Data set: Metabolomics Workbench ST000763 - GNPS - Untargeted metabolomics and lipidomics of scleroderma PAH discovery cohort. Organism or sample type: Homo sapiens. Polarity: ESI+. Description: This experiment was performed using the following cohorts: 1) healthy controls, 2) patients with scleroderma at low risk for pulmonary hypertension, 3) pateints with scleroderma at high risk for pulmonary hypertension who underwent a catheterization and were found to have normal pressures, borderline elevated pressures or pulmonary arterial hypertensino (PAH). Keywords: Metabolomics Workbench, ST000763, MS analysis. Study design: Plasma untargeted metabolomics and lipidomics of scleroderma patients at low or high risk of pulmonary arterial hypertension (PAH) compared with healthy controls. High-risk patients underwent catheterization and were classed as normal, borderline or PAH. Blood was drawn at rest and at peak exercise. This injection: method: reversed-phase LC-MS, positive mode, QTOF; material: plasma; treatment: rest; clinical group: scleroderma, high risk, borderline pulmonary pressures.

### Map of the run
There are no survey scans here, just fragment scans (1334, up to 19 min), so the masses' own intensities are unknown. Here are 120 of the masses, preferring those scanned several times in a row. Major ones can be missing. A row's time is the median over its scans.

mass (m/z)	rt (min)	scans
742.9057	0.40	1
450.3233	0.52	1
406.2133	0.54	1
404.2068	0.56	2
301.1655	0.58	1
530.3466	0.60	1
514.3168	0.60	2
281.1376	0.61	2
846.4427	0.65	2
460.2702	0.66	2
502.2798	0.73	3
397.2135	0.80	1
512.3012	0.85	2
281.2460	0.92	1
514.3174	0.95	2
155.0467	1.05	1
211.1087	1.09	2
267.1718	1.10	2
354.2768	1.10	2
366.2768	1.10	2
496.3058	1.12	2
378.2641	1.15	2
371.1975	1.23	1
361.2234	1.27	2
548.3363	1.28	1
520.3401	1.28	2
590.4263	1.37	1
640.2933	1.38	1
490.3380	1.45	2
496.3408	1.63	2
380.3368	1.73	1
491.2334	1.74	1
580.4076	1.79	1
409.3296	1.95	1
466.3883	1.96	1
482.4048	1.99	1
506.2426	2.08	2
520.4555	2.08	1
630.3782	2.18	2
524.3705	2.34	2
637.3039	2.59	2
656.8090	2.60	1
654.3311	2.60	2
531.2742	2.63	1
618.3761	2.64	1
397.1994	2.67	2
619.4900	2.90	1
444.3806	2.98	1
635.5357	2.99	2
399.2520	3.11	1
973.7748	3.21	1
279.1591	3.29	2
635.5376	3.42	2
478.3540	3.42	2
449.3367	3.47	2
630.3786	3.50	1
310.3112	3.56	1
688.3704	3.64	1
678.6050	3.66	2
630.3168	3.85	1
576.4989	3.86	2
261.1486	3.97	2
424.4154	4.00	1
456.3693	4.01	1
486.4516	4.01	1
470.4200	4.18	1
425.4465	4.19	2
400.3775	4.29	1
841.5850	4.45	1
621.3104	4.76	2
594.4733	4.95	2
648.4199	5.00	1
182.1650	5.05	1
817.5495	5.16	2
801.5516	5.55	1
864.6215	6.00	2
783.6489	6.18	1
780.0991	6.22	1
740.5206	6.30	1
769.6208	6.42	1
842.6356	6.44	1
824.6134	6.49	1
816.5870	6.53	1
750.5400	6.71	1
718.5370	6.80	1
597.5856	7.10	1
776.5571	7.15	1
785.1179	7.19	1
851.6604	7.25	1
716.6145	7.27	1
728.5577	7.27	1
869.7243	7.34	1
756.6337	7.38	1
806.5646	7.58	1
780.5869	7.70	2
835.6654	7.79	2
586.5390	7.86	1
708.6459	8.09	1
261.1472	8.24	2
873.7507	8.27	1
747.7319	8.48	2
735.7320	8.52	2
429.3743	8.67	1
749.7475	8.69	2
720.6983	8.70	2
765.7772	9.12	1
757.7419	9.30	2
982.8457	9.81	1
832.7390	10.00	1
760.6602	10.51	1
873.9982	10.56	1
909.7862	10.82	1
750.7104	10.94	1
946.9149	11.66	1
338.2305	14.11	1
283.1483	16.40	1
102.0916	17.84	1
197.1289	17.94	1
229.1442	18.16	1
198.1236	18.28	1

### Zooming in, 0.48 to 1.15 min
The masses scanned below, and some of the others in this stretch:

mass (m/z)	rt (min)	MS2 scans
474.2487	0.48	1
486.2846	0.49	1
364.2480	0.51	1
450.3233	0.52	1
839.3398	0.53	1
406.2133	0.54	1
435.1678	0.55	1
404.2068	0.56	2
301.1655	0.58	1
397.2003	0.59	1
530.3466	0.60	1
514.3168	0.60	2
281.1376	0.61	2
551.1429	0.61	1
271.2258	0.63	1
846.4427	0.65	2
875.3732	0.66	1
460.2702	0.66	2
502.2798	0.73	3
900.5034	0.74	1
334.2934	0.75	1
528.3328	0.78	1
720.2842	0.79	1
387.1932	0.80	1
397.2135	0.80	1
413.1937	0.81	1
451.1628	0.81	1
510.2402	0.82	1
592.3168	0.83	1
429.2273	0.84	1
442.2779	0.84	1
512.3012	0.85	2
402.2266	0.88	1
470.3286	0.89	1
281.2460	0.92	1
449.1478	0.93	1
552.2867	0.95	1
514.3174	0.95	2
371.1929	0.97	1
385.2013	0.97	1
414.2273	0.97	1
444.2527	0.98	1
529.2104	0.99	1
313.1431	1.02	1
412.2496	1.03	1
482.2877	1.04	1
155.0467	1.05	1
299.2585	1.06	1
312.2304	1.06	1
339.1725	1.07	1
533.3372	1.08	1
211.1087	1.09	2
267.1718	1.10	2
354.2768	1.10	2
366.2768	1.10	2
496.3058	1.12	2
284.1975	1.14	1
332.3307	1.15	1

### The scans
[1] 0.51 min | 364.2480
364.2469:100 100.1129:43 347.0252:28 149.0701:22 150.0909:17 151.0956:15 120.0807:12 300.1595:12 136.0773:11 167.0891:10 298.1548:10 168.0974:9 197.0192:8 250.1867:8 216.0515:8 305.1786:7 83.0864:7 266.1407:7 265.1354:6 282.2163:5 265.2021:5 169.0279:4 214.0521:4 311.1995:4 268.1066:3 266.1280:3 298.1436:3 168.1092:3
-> Tentative composition C21H34NO4+.

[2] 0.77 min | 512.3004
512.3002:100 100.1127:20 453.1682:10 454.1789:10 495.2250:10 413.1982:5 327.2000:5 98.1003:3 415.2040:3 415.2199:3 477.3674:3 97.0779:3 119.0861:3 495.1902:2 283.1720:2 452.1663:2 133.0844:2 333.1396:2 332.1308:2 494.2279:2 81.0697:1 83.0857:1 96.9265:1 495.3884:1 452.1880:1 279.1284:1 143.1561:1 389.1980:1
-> Fragments with one fitting formula: 119.0861 C9H11+, 100.1127 C6H14N+, 83.0857 C6H11+, 81.0697 C6H9+.

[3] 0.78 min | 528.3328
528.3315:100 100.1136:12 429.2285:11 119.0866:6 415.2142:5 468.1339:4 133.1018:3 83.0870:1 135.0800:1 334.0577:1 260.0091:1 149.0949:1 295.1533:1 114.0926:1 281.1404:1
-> Fragments with one fitting formula: 133.1018 C10H13+, 119.0866 C9H11+.

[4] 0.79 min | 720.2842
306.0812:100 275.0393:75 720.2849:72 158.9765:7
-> Formula candidates: C35H46NO15+ 0.33.

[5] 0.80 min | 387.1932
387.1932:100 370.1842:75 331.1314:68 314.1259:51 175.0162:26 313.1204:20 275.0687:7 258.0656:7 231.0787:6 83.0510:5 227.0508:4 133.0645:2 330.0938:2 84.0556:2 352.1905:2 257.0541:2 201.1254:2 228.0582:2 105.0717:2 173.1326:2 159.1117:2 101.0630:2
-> Tentative composition C21H27N2O5+. This scan alone may not settle the call.
Peak formulas, by exact mass: m/z 313.1204 C17H17N2O4+ loss of C4H10O; m/z 314.1259 C17H18N2O4+•; m/z 331.1314 C17H19N2O5+ loss of C4H8; m/z 387.1932 C21H27N2O5+ (precursor)

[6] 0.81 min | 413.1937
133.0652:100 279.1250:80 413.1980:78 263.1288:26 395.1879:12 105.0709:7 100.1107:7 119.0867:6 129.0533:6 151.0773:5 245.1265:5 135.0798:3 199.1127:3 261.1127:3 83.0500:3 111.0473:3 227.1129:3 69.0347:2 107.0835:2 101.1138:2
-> Likely formula C24H28O6 ([M+H]+, ion C24H29O6+).
Peak formulas, by exact mass: m/z 105.0709 C8H9+; m/z 119.0867 C9H11+; m/z 133.0652 C9H9O+; m/z 263.1288 C15H19O4+ loss of C9H10O2; m/z 395.1879 C24H27O5+ loss of H2O; m/z 413.1980 C24H29O6+ (precursor)

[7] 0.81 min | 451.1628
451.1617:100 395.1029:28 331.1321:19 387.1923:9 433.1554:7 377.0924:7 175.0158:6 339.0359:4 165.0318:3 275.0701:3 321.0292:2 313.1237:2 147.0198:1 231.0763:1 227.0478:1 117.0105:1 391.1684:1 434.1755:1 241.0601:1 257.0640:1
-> Formula candidates: C21H28N2O7P+ 0.48. Neutral losses: H2O to 433.1554, C4H8 to 395.1029.

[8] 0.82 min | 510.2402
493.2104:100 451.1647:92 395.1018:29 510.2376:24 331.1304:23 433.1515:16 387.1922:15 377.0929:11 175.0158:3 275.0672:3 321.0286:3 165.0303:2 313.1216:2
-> Tentative composition C22H42NO8P2+. This scan alone may not settle the call.
Peak formulas, by exact mass: m/z 395.1018 C15H25O8P2+ loss of C7H17N; m/z 451.1647 C19H33O8P2+ loss of C3H9N; m/z 493.2104 C22H39O8P2+ loss of NH3; m/z 510.2376 C22H42NO8P2+ (precursor)

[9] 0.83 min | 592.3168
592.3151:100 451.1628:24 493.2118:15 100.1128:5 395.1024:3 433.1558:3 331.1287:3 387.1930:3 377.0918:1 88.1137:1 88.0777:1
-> Formula candidates: C28H52NO8P2+ 0.09. Fragments with one fitting formula: 100.1128 C6H14N+.

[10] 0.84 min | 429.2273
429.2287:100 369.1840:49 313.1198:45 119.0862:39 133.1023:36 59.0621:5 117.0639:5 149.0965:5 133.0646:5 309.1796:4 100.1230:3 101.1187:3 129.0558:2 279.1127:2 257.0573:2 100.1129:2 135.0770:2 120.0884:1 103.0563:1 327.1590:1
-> Fragments with one fitting formula: 133.1023 C10H13+, 119.0862 C9H11+.

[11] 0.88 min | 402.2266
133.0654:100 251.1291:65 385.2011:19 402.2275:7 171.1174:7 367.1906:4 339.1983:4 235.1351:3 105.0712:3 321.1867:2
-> Tentative composition C23H32NO5+.
Peak formulas, by exact mass: m/z 133.0654 C9H9O+; m/z 171.1174 C13H15+; m/z 251.1291 C14H19O4+ loss of C9H13NO; m/z 367.1906 C23H27O4+ loss of H2O + NH3; m/z 385.2011 C23H29O5+ loss of NH3; m/z 402.2275 C23H32NO5+ (precursor)

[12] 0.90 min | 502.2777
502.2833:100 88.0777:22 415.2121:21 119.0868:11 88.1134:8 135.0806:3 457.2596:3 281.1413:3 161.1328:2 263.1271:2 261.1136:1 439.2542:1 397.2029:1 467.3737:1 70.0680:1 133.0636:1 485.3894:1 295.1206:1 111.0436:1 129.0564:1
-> Neutral losses: CH3NO to 457.2596. Fragments with one fitting formula: 161.1328 C12H17+.

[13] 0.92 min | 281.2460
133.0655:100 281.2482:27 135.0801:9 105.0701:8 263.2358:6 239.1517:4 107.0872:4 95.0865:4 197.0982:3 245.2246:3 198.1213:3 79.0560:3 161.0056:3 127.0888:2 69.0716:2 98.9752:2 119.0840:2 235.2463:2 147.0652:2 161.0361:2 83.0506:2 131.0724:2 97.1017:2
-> Ion formula C18H33O2+; adduct and structure open. This scan alone may not settle the call.

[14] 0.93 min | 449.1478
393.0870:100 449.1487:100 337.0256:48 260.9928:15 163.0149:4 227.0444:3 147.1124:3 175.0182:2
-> [M+H]+ of C19H30O8P2; best candidate, uncertain: CC(C)(C)c1ccc(OP2(=O)OCC3(COP(=O)(O)OC3)CO2)c(C(C)(C)C)c1.
Peak formulas, by exact mass: m/z 163.0149 C5H8O4P+; m/z 260.9928 C5H11O8P2+ loss of C14H20; m/z 337.0256 C11H15O8P2+ loss of C8H16; m/z 393.0870 C15H23O8P2+ loss of C4H8; m/z 449.1487 C19H31O8P2+ (precursor)
Chance of each structure for C19H30O8P2 [M+H]+: CC(C)(C)c1ccc(OP2(=O)OCC3(COP(=O)(O)OC3)CO2)c(C(C)(C)C)c1 (50%); other (50%)

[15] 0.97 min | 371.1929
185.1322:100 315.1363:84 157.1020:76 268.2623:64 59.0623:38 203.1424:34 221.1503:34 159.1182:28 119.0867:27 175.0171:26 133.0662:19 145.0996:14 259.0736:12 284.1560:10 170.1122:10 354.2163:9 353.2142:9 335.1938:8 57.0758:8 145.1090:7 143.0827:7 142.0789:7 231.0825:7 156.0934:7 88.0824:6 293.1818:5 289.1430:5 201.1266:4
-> Fragments with one fitting formula: 157.1020 C12H13+, 119.0867 C9H11+.

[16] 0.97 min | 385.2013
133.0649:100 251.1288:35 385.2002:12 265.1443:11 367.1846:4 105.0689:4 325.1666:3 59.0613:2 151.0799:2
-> Likely formula C23H28O5 ([M+H]+, ion C23H29O5+).
Peak formulas, by exact mass: m/z 133.0649 C9H9O+; m/z 251.1288 C14H19O4+ loss of C9H10O; m/z 265.1443 C15H21O4+ loss of C8H8O; m/z 385.2002 C23H29O5+ (precursor)

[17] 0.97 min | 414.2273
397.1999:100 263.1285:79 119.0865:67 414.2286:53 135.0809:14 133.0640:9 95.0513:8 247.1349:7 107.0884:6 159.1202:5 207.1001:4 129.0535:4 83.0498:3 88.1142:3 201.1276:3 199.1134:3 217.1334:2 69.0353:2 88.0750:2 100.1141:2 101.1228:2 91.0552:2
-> Likely formula C24H28O5 ([M+NH4]+, ion C24H32NO5+).
Peak formulas, by exact mass: m/z 119.0865 C9H11+; m/z 135.0809 C9H11O+; m/z 263.1285 C15H19O4+ loss of C9H13NO; m/z 397.1999 C24H29O5+ loss of NH3; m/z 414.2286 C24H32NO5+ (precursor)

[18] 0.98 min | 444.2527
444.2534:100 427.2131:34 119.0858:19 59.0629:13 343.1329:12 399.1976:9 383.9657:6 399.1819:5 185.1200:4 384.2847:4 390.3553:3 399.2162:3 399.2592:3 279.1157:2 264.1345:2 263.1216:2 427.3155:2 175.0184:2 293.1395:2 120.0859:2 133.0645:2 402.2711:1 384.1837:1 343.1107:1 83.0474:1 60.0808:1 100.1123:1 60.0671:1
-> Neutral losses: C2H7N to 399.1976. Fragments with one fitting formula: 119.0858 C9H11+.

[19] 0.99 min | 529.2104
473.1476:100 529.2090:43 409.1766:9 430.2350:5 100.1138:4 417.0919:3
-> Formula candidates: C25H39O8P2+ 0.30. Neutral losses: C4H8 to 473.1476.

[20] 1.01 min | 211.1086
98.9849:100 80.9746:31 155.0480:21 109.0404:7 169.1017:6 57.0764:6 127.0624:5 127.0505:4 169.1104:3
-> Tentatively Di-n-butyl phosphate, CCCCOP(=O)(O)OCCCC or a related isomer (C8H19O4P, [M+H]+).
Peak formulas, by exact mass: m/z 80.9746 H2O3P+ loss of C8H18O; m/z 98.9849 H4O4P+ loss of C8H16; m/z 155.0480 C4H12O4P+ loss of C4H8
Chance of each structure for C8H19O4P [M+H]+: Di-n-butyl phosphate, CCCCOP(=O)(O)OCCCC (47%); bis(2-methylpropyl) hydrogen phosphate, CC(C)COP(=O)(O)OCC(C)C (9%); other (44%)

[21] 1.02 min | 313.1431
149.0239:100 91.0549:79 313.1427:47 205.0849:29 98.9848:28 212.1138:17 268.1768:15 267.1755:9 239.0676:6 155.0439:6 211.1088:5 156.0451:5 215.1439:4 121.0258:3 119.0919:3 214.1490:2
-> [M+H]+ of C19H20O4; probably Benzyl butyl phthalate, CCCCOC(=O)c1ccccc1C(=O)OCc1ccccc1 or a near isomer.
Peak formulas, by exact mass: m/z 91.0549 C7H7+; m/z 149.0239 C8H5O3+ loss of C11H16O; m/z 313.1427 C19H21O4+ (precursor)

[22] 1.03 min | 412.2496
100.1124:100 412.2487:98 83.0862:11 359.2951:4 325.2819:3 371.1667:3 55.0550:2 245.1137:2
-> Formula candidates: C25H34NO4+ 0.19; C22H38NO4S+ 0.10. Fragments with one fitting formula: 100.1124 C6H14N+, 83.0862 C6H11+.

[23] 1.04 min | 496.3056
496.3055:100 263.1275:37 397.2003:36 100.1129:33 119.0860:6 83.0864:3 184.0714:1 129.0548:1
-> Fragments with one fitting formula: 119.0860 C9H11+, 100.1129 C6H14N+, 83.0864 C6H11+.

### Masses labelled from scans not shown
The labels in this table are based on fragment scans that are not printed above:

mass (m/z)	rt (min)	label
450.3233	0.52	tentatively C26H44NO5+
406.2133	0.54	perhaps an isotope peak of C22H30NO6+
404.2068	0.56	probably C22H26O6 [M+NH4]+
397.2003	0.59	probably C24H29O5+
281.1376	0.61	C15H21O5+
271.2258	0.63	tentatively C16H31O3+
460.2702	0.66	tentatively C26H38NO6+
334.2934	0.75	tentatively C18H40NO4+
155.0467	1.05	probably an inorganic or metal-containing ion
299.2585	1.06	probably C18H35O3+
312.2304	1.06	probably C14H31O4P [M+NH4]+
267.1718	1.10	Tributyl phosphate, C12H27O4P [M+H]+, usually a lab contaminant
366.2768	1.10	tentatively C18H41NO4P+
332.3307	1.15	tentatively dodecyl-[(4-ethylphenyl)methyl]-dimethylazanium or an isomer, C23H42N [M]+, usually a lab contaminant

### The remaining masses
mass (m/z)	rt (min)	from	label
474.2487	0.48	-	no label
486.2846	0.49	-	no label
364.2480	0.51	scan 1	tentatively C21H34NO4+
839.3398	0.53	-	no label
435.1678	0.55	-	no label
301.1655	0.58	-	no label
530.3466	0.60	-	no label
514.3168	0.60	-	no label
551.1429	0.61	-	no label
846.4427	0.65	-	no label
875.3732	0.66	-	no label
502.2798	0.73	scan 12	no label
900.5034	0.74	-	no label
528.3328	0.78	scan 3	no label
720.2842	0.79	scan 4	no label
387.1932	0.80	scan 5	tentatively C21H27N2O5+
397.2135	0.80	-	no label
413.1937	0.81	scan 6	probably C24H28O6 [M+H]+
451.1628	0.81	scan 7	no label
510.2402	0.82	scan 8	tentatively C22H42NO8P2+
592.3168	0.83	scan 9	no label
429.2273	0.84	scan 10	no label
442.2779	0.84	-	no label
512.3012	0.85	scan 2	no label
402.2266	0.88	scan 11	tentatively C23H32NO5+
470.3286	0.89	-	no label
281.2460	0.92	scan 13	probably C18H33O2+
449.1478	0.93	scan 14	tentatively CC(C)(C)c1ccc(OP2(=O)OCC3(COP(=O)(O)OC3)CO2)c(C(C)(C)C)c1, C19H30O8P2 [M+H]+, usually a lab contaminant
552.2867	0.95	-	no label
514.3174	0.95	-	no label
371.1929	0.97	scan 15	no label
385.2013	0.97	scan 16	probably C23H28O5 [M+H]+
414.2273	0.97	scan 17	probably C24H28O5 [M+NH4]+
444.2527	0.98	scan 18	no label
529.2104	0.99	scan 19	no label
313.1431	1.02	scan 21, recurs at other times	likely Benzyl butyl phthalate or an isomer, C19H20O4 [M+H]+, usually a lab contaminant (perhaps background, or a peak's tail)
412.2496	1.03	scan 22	no label
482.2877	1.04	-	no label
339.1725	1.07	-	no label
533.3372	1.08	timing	probably [2M+H]+ of the molecule that gives 267.1718 (Tributyl phosphate), usually a lab contaminant
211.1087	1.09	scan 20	tentatively Di-n-butyl phosphate or an isomer, C8H19O4P [M+H]+, usually a lab contaminant
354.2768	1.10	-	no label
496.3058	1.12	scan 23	no label
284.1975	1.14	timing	probably [M+NH4]+ of the molecule that gives 267.1718 (Tributyl phosphate), usually a lab contaminant

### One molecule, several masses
- At 1.10 min, 3 masses probably come from one molecule, Tributyl phosphate (C12H27O4P), usually a lab contaminant: 267.1718 [M+H]+, 284.1975 [M+NH4]+ and 533.3372 [2M+H]+.